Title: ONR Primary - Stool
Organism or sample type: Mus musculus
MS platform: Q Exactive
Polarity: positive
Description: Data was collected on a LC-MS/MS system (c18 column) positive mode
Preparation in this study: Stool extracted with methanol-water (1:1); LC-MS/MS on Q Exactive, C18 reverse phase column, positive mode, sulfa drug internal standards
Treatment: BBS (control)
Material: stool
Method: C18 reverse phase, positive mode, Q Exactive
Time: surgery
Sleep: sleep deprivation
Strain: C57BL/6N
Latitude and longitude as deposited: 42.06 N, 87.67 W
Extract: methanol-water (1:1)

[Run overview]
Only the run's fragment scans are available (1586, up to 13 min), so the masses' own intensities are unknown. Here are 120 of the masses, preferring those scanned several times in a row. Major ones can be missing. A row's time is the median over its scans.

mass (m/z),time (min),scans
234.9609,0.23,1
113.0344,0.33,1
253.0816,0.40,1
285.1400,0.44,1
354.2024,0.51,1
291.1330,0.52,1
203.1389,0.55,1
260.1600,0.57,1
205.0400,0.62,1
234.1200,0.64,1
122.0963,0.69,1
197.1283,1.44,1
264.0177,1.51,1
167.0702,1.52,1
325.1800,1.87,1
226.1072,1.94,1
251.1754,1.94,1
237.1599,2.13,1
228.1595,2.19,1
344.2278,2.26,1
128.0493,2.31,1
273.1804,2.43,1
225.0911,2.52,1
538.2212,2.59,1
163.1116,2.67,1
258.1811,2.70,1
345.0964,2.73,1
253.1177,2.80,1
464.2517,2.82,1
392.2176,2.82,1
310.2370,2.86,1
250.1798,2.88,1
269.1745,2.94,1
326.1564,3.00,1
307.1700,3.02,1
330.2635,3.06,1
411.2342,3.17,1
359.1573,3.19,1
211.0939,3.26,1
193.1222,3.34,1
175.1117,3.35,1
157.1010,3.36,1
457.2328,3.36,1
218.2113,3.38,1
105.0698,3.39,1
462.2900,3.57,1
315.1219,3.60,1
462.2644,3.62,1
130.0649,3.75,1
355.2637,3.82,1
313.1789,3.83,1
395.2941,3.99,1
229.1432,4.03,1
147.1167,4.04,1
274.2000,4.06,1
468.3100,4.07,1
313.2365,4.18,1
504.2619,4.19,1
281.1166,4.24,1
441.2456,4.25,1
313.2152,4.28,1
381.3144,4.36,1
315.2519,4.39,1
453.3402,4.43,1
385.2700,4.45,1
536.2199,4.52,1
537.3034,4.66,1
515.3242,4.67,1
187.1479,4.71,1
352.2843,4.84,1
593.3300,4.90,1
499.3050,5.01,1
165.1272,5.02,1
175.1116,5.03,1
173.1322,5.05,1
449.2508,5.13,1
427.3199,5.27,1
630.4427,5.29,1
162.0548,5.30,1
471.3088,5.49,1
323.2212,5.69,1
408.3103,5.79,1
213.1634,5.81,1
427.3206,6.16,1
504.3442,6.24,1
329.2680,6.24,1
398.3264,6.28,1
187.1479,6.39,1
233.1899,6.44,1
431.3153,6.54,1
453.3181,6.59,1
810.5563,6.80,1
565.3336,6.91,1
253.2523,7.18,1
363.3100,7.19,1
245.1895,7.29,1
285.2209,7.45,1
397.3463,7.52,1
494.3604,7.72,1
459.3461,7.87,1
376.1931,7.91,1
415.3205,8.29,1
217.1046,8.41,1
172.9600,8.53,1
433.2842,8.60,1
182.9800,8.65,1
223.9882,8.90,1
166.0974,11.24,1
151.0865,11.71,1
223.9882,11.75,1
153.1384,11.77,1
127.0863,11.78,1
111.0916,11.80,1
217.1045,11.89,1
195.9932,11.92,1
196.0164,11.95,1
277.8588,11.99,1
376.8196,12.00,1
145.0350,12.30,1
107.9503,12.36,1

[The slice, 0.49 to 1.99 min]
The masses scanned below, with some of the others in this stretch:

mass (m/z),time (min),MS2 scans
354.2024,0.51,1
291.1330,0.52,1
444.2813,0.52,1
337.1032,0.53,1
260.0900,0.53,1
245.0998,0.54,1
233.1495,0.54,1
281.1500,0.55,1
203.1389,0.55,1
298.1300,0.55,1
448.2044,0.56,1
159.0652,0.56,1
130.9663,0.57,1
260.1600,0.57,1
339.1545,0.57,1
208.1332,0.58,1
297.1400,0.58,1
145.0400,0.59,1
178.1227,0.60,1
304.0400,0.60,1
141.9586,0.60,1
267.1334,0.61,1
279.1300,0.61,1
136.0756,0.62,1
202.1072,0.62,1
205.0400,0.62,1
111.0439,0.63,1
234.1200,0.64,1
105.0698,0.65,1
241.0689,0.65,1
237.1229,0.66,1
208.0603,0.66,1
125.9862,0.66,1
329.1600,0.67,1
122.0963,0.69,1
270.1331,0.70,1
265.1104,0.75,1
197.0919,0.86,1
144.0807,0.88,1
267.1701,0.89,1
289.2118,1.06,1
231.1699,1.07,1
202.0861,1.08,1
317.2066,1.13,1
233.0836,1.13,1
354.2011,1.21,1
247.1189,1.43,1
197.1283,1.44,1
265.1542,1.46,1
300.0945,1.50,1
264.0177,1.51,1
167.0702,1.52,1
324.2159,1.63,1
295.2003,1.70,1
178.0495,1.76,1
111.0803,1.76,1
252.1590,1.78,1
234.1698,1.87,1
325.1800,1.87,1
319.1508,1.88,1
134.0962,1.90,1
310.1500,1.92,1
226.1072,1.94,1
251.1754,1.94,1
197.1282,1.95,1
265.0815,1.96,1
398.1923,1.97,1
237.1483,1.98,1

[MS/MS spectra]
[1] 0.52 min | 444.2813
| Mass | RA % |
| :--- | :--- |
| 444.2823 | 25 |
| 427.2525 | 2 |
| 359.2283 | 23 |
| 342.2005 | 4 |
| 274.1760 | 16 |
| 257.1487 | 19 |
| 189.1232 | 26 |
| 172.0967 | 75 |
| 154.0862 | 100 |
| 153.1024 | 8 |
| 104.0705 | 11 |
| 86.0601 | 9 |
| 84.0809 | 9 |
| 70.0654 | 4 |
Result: Tentative formulas, best first: C20H38N5O6+, score 0.58. If right, neutral C20H37N5O6, [M+H]+. Under C20H38N5O6+: fragments: 359.2283 C16H31N4O5+, 274.1760 C12H24N3O4+, 257.1487 C12H21N2O4+, 189.1232 C8H17N2O3+, 172.0967 C8H14NO3+, 154.0862 C8H12NO2+, 153.1024 C8H13N2O+, 104.0705 C4H10NO2+, 86.0601 C4H8NO+, 84.0809 C5H10N+.

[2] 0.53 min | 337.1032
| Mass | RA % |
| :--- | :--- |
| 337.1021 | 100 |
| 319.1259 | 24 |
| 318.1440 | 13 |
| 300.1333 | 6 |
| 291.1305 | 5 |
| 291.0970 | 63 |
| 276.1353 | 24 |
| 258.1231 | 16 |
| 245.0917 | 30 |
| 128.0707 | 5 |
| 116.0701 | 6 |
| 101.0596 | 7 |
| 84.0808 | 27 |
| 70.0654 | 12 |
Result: Mass differences fit CH2O2 to 291.0970. Tentative formulas, best first: C15H17N2O7+, score 0.79. If right, neutral C15H16N2O7, [M+H]+. Under C15H17N2O7+: assigned product ions: 291.0970 C14H15N2O5+, 245.0917 C13H13N2O3+, 128.0707 C6H10NO2+, 116.0701 C5H10NO2+, 101.0596 C5H9O2+, 84.0808 C5H10N+, 70.0654 C4H8N+.

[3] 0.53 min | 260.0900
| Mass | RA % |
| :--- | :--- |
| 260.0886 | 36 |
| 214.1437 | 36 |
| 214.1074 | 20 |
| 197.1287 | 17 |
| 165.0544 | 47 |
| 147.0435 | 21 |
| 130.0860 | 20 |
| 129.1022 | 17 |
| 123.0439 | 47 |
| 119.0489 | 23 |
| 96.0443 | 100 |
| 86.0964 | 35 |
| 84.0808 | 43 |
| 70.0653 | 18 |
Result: Ion formula probably C14H14NO4+.
Candidates for C14H14NO4 [M]+, with the chance of each: 12% O=C(O)C(Cc1ccc(O)cc1)[n+]1cccc(O)c1 (in silico); 88% something else
Fragment ions: 70.0653 C4H8N+; 96.0443 C5H6NO+; 119.0489 C8H7O+; 123.0439 C7H7O2+; 147.0435 C9H7O2+; 165.0544 C9H9O3+ (loss of C5H5NO); 260.0886 C14H14NO4+ precursor

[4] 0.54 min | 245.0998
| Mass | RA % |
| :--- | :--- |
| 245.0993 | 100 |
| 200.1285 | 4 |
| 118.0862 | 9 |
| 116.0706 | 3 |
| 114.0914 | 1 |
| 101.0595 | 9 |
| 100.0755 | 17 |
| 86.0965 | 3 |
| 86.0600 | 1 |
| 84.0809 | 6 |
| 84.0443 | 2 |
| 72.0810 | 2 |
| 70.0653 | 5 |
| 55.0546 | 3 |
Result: By mass alone: 116.0706 C5H10NO2+, 114.0914 C6H12NO+, 101.0595 C5H9O2+, 100.0755 C5H10NO+, 86.0965 C5H12N+, 86.0600 C4H8NO+, 84.0809 C5H10N+, 84.0443 C4H6NO+, 72.0810 C4H10N+, 70.0653 C4H8N+, 55.0546 C4H7+. Commonly read as 86.0965 (leucine or isoleucine immonium), 84.0809 (lysine or pipecolate immonium), 70.0653 (proline immonium), though other structures fit.

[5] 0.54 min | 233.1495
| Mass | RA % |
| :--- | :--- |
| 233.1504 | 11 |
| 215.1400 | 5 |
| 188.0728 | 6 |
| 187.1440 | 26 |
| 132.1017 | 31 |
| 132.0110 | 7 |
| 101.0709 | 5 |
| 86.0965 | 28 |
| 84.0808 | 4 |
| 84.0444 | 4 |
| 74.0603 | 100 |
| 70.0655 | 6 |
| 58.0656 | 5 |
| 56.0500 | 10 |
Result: Ion C10H21N2O4+, likely [M+H]+ of C10H20N2O4; structure open.
Fragment ions: 56.0500 C3H6N+; 58.0656 C3H8N+; 70.0655 C4H8N+; 74.0603 C3H8NO+; 84.0444 C4H6NO+; 84.0808 C5H10N+; 86.0965 C5H12N+; 101.0709 C4H9N2O+; 132.1017 C6H14NO2+; 187.1440 C9H19N2O2+ (loss of CH2O2); 233.1504 C10H21N2O4+ precursor

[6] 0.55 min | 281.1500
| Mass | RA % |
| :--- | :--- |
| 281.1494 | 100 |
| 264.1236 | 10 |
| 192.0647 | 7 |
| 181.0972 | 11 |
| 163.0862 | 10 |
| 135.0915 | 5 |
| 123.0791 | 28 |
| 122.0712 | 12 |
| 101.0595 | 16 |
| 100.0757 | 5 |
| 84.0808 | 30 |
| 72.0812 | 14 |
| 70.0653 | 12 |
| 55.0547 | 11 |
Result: Ion formula probably C14H21N2O4+.
Candidates for C14H20N2O4 [M+H]+, with the chance of each: 21% 2-(5-aminopentanoylamino)-3-(4-hydroxyphenyl)propanoic acid, NCCCCC(=O)NC(Cc1ccc(O)cc1)C(=O)O; 15% Val-Tyr, CC(C)C(N)C(=O)NC(Cc1ccc(O)cc1)C(=O)O; 64% something else
Fragment ions: 55.0547 C4H7+; 70.0653 C4H8N+; 72.0812 C4H10N+; 84.0808 C5H10N+; 100.0757 C5H10NO+; 101.0595 C5H9O2+; 135.0915 C8H11N2+; 163.0862 C9H11N2O+; 181.0972 C9H13N2O2+; 192.0647 C10H10NO3+ (loss of C4H11NO); 264.1236 C14H18NO4+ (loss of NH3); 281.1494 C14H21N2O4+ precursor

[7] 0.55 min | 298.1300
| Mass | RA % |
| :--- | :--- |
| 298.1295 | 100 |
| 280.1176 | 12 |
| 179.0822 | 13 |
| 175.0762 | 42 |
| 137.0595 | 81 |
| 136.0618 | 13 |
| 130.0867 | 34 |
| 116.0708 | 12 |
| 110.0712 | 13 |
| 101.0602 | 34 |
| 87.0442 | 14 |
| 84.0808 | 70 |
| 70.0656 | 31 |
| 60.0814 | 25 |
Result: By mass alone: 136.0618 C5H6N5+, 130.0867 C6H12NO2+, 116.0708 C5H10NO2+, 110.0712 C5H8N3+, 101.0602 C5H9O2+, 87.0442 C4H7O2+, 84.0808 C5H10N+, 70.0656 C4H8N+, 60.0814 C3H10N+. Commonly read as 136.0618 (protonated adenine), 110.0712 (histidine immonium), 84.0808 (lysine or pipecolate immonium), though other structures fit.

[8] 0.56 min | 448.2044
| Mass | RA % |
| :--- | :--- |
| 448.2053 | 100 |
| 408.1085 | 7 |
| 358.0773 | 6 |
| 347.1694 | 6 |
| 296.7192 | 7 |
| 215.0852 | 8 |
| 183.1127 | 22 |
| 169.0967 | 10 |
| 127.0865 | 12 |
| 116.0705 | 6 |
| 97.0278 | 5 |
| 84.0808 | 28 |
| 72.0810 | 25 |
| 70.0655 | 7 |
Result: By mass alone: 127.0865 C6H11N2O+, 116.0705 C5H10NO2+, 84.0808 C5H10N+, 72.0810 C4H10N+, 70.0655 C4H8N+. Commonly read as 84.0808 (lysine or pipecolate immonium), 70.0655 (proline immonium), though other structures fit. Tentative formulas, best first: C26H30N3O2S+, score 0.44.

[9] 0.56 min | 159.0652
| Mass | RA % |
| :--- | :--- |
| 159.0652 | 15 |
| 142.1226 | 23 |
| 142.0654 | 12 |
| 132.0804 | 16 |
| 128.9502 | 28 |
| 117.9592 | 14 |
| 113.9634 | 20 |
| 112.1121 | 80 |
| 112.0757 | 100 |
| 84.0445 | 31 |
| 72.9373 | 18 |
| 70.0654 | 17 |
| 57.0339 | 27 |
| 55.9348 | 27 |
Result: By mass alone: 84.0445 C4H6NO+, 57.0339 C3H5O+. Commonly read as 84.0445 (glutamate or glutamine fragment), though other structures fit.

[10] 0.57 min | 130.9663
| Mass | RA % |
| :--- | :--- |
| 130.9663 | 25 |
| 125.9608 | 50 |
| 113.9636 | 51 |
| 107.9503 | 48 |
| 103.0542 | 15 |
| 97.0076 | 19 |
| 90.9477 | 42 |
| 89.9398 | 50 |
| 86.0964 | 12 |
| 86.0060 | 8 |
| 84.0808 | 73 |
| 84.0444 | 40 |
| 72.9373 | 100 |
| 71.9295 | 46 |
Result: Reads as inorganic or metal-containing ion.

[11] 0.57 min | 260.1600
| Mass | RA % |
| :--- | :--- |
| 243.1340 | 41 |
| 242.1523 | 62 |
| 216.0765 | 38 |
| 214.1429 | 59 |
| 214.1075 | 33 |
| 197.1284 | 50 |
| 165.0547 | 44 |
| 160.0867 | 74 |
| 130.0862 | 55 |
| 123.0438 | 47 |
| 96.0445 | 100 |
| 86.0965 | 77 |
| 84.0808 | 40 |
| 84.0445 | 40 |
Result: Ion C11H22N3O4+, likely [M+H]+ of C11H21N3O4; structure open. Class: Carboxylic acids and derivatives.
Fragment ions: 84.0445 C4H6NO+; 84.0808 C5H10N+; 86.0965 C5H12N+; 96.0445 C5H6NO+; 123.0438 C7H7O2+; 130.0862 C6H12NO2+; 160.0867 C9H10N3+; 197.1284 C10H17N2O2+ (loss of CH5NO2); 214.1075 C10H16NO4+ (loss of CH6N2); 243.1340 C11H19N2O4+ (loss of NH3)

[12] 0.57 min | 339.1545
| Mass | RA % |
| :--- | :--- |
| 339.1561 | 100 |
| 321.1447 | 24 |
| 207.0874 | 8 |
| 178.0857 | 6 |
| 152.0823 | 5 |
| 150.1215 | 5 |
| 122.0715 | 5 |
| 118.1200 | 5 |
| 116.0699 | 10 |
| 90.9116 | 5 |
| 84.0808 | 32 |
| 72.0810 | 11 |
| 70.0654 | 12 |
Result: Ion formula probably C16H23N2O6+.
Candidates for C16H22N2O6 [M+H]+, with the chance of each: 44% Nicotine glucuronide, CN1CCCC1c1ccc[n+](C2OC(C(=O)[O-])C(O)C(O)C2O)c1; 14% O=C(O)C1CCCN1C(=O)CC=CCC(=O)N1CCCC1C(=O)O; 42% something else
Fragment ions: 70.0654 C4H8N+; 72.0810 C4H10N+; 84.0808 C5H10N+; 116.0699 C5H10NO2+; 152.0823 C9H12O2+•; 178.0857 C10H12NO2+; 321.1447 C16H21N2O5+ (loss of H2O); 339.1561 C16H23N2O6+ precursor

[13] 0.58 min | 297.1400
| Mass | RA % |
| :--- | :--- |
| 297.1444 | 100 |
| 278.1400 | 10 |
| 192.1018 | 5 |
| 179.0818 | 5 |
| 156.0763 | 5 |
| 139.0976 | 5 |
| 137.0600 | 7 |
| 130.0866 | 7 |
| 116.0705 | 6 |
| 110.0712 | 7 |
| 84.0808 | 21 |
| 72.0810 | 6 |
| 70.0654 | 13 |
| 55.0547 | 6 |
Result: By mass alone: 130.0866 C6H12NO2+, 116.0705 C5H10NO2+, 84.0808 C5H10N+, 72.0810 C4H10N+, 70.0654 C4H8N+, 55.0547 C4H7+. Commonly read as 84.0808 (lysine or pipecolate immonium), 70.0654 (proline immonium), though other structures fit.

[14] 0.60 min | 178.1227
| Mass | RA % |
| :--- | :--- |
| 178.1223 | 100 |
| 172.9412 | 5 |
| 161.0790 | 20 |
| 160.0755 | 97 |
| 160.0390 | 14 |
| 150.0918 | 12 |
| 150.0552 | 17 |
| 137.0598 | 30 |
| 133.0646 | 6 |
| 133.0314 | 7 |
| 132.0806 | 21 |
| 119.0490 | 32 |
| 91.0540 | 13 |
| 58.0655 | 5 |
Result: Ion formula C11H16NO+; adduct and structure open. This scan alone may not settle the call.

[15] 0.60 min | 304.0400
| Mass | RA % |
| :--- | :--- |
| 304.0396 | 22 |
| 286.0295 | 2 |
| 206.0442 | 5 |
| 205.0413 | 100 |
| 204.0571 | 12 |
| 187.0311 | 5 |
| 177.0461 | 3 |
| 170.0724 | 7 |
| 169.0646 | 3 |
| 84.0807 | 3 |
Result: Reads as calcium adduct ion (CaC17H12O3+).

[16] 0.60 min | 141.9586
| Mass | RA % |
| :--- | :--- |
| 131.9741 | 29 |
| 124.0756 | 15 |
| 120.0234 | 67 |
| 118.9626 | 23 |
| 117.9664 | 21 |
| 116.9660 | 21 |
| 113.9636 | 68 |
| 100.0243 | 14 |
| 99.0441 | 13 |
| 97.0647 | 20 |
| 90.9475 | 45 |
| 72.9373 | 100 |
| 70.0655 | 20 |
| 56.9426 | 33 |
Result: Reads as inorganic or metal-containing ion.

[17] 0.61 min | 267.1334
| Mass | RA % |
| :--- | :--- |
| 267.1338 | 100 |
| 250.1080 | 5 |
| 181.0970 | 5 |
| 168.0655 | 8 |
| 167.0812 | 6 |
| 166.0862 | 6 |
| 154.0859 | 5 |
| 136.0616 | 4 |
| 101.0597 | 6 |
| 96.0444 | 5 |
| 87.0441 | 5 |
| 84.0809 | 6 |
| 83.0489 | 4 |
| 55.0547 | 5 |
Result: Ion formula C13H19N2O4+; adduct and structure open.
Fragment ions: 55.0547 C4H7+; 83.0489 C5H7O+; 84.0809 C5H10N+; 87.0441 C4H7O2+; 96.0444 C5H6NO+; 101.0597 C5H9O2+; 154.0859 C8H12NO2+; 166.0862 C9H12NO2+; 167.0812 C8H11N2O2+; 168.0655 C8H10NO3+ (loss of C5H9NO); 181.0970 C9H13N2O2+ (loss of C4H6O2); 250.1080 C13H16NO4+ (loss of NH3); 267.1338 C13H19N2O4+ precursor

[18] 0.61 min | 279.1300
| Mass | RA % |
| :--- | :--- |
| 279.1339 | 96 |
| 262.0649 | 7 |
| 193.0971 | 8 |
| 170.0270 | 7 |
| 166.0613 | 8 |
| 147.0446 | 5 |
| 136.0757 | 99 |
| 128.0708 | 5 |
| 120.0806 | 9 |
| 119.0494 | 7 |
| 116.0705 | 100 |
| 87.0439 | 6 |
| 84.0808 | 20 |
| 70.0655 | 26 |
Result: By mass alone: 136.0757 C8H10NO+, 128.0708 C6H10NO2+, 120.0806 C8H10N+, 116.0705 C5H10NO2+, 87.0439 C4H7O2+, 84.0808 C5H10N+, 70.0655 C4H8N+. Commonly read as 136.0757 (tyrosine immonium), 84.0808 (lysine or pipecolate immonium), 70.0655 (proline immonium), though other structures fit. Tentative formulas, best first: C9H19N4O6+, score 0.14.

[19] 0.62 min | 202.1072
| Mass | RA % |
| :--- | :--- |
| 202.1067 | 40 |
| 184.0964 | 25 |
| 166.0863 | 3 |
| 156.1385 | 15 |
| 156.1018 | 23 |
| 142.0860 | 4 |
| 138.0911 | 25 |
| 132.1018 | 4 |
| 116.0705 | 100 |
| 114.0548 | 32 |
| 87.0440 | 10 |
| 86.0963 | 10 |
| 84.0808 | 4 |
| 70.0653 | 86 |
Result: Level 3: related to the [M+H]+ ion of 3-hydroxypentanoyl proline, CCC(O)CC(=O)N1CCCC1C(=O)O, with -CH2 (-14.0157 Da). Formula C9H15NO4, [M+H]+. Reads as one CH2 fewer (demethylated form or lower homolog). The link is tentative.
Fragment ions: 70.0653 C4H8N+; 87.0440 C4H7O2+; 114.0548 C5H8NO2+ (loss of C4H8O2); 116.0705 C5H10NO2+ (loss of C4H6O2); 138.0911 C8H12NO+ (loss of CH2O2 + H2O); 142.0860 C7H12NO2+ (loss of C2H4O2); 156.1018 C8H14NO2+ (loss of CH2O2); 166.0863 C9H12NO2+ (loss of 2 H2O); 184.0964 C9H14NO3+ (loss of H2O); 202.1067 C9H16NO4+ precursor

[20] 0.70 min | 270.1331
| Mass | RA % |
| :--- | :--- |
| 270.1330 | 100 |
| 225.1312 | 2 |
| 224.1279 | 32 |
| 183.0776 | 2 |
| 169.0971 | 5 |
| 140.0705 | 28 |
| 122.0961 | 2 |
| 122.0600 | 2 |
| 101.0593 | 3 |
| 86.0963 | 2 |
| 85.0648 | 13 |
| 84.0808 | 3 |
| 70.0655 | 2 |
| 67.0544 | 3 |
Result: Ion formula probably C13H20NO5+.
Fragment ions: 67.0544 C5H7+; 70.0655 C4H8N+; 84.0808 C5H10N+; 85.0648 C5H9O+; 86.0963 C5H12N+; 101.0593 C5H9O2+; 122.0600 C7H8NO+; 122.0961 C8H12N+; 140.0705 C7H10NO2+; 224.1279 C12H18NO3+ (loss of CH2O2); 270.1330 C13H20NO5+ precursor

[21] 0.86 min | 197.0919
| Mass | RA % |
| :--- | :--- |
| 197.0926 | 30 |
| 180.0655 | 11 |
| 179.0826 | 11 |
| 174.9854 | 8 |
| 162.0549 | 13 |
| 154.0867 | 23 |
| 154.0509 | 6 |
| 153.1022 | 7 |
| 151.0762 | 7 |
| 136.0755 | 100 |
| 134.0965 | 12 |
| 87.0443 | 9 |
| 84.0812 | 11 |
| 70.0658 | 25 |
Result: Ion formula C9H13N2O3+; adduct and structure open.
Fragment ions: 70.0658 C4H8N+; 84.0812 C5H10N+; 87.0443 C4H7O2+; 136.0755 C8H10NO+ (loss of CH3NO2); 153.1022 C8H13N2O+ (loss of CO2); 154.0867 C8H12NO2+ (loss of HNCO); 162.0549 C9H8NO2+ (loss of H2O + NH3); 180.0655 C9H10NO3+ (loss of NH3); 197.0926 C9H13N2O3+ precursor

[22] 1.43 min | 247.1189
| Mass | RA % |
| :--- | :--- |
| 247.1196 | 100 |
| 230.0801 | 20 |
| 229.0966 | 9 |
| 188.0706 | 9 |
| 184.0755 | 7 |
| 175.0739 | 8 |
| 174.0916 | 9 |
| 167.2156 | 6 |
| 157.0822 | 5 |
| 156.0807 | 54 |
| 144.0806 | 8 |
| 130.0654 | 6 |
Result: Level 4: C12H15N4O2+.
Fragment ions: 130.0654 C9H8N+; 144.0806 C10H10N+; 156.0807 C11H10N+ (loss of CH5N3O2); 174.0916 C11H12NO+ (loss of CH3N3O); 175.0739 C9H9N3O+•; 188.0706 C11H10NO2+ (loss of CH5N3); 247.1196 C12H15N4O2+ precursor

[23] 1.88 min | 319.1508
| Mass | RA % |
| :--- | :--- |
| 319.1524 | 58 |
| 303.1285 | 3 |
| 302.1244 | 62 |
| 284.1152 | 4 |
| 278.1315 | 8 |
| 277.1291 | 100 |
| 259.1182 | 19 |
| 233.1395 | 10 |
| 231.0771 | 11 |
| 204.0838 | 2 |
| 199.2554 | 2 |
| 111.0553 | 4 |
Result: Ion formula probably C14H19N6O3+.
Fragment ions: 231.0771 C12H11N2O3+ (loss of C2H8N4); 233.1395 C12H17N4O+ (loss of C2H2N2O2); 259.1182 C13H15N4O2+ (loss of CH4N2O); 277.1291 C13H17N4O3+ (loss of CH2N2); 302.1244 C14H16N5O3+ (loss of NH3); 319.1524 C14H19N6O3+ precursor

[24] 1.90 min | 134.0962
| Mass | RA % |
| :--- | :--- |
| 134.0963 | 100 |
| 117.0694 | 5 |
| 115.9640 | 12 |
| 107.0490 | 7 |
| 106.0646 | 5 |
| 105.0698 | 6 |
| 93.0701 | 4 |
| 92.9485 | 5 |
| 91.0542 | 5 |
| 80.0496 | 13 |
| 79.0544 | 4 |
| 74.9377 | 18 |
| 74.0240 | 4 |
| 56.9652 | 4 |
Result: Ion formula C9H12N+; adduct and structure open. Possibly formed in the source.

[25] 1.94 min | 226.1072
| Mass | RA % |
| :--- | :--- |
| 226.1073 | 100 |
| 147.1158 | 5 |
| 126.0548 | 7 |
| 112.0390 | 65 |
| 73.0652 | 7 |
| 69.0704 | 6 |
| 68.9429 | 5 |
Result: Ion formula probably C11H16NO4+.
Fragment ions: 69.0704 C5H9+; 73.0652 C4H9O+; 112.0390 C5H6NO2+; 126.0548 C6H8NO2+; 226.1073 C11H16NO4+ precursor

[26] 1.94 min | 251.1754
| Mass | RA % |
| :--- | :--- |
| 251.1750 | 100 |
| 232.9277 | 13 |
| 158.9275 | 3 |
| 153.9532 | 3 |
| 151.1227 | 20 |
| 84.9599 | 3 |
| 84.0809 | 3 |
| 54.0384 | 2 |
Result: Ion formula probably C14H23N2O2+. This scan alone may not settle the call.

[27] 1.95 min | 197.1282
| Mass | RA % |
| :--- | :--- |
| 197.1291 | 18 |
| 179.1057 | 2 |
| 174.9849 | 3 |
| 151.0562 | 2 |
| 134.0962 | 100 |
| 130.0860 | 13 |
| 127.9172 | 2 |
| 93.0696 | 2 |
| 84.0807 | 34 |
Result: [M+H]+ of C10H16N2O2, probably alpha-Amino-1H-pyrrole-1-hexanoic acid, NC(CCCCn1cccc1)C(=O)O.
Candidates for C10H16N2O2 [M+H]+, with the chance of each: 71% alpha-Amino-1H-pyrrole-1-hexanoic acid, NC(CCCCn1cccc1)C(=O)O; 29% something else
Fragment ions: 84.0807 C5H10N+; 130.0860 C6H12NO2+ (loss of C4H5N); 134.0962 C9H12N+ (loss of CH5NO2); 197.1291 C10H17N2O2+ precursor

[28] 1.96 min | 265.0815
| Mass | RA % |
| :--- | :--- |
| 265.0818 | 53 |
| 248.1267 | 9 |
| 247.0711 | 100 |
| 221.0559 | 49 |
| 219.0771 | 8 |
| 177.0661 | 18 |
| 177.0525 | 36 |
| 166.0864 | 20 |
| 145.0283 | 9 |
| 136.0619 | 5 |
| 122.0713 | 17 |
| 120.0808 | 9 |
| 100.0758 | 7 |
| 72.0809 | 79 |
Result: Ion formula probably C12H13N2O5+.
Fragment ions: 120.0808 C8H10N+; 145.0283 C9H5O2+; 166.0864 C9H12NO2+ (loss of C3HNO3); 177.0661 C9H9N2O2+ (loss of C3H4O3); 219.0771 C11H11N2O3+ (loss of CH2O2); 221.0559 C10H9N2O4+ (loss of C2H4O); 247.0711 C12H11N2O4+ (loss of H2O); 265.0818 C12H13N2O5+ precursor

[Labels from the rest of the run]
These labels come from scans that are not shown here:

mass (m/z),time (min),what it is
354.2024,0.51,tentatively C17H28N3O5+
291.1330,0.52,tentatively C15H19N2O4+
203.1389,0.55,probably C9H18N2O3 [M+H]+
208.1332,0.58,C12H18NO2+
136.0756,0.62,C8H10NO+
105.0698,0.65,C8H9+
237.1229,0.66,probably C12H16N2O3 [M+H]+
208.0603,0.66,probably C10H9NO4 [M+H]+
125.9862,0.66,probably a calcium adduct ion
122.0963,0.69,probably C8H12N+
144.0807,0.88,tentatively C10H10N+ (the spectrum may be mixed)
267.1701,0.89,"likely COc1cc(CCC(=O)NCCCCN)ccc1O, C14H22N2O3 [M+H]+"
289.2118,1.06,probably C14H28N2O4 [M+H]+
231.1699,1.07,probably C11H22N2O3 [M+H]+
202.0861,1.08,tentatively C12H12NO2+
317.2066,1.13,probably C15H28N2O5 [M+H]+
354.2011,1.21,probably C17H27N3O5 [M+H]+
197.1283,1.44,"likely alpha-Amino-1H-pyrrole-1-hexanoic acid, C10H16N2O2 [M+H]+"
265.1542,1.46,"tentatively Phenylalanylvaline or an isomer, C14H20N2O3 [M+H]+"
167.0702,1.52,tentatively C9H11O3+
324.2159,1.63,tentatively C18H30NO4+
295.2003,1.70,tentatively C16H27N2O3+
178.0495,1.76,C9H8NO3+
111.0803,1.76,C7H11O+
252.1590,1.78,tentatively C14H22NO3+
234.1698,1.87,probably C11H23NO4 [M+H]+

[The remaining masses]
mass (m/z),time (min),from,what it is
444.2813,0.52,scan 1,unknown
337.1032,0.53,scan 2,unknown
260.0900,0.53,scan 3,tentatively C14H14NO4+
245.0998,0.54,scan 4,unknown
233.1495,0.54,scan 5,probably C10H20N2O4 [M+H]+
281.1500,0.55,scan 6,tentatively C14H21N2O4+
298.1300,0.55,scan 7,unknown
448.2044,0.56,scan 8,unknown
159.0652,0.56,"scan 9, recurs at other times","unknown (perhaps background, or a peak's tail)"
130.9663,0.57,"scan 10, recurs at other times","probably an inorganic or metal-containing ion (perhaps background, or a peak's tail)"
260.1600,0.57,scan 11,probably C11H21N3O4 [M+H]+
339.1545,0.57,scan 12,tentatively C16H23N2O6+
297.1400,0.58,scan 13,unknown
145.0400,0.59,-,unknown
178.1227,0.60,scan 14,probably C11H16NO+
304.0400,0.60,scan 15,probably a calcium adduct ion
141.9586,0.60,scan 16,probably an inorganic or metal-containing ion
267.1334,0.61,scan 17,C13H19N2O4+
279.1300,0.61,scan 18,unknown
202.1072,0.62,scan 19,probably C9H15NO4 [M+H]+
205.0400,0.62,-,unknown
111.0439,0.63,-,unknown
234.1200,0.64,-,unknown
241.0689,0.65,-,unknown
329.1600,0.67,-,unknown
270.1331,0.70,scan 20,tentatively C13H20NO5+
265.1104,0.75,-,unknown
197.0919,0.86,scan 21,C9H13N2O3+
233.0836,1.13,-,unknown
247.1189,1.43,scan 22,C12H15N4O2+
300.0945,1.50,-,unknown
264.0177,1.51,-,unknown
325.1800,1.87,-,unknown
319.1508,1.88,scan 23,tentatively C14H19N6O3+
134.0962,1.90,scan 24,probably C9H12N+
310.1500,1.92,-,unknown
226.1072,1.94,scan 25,tentatively C11H16NO4+
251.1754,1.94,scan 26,tentatively C14H23N2O2+
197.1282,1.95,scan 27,"likely alpha-Amino-1H-pyrrole-1-hexanoic acid, C10H16N2O2 [M+H]+"
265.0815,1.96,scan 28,tentatively C12H13N2O5+
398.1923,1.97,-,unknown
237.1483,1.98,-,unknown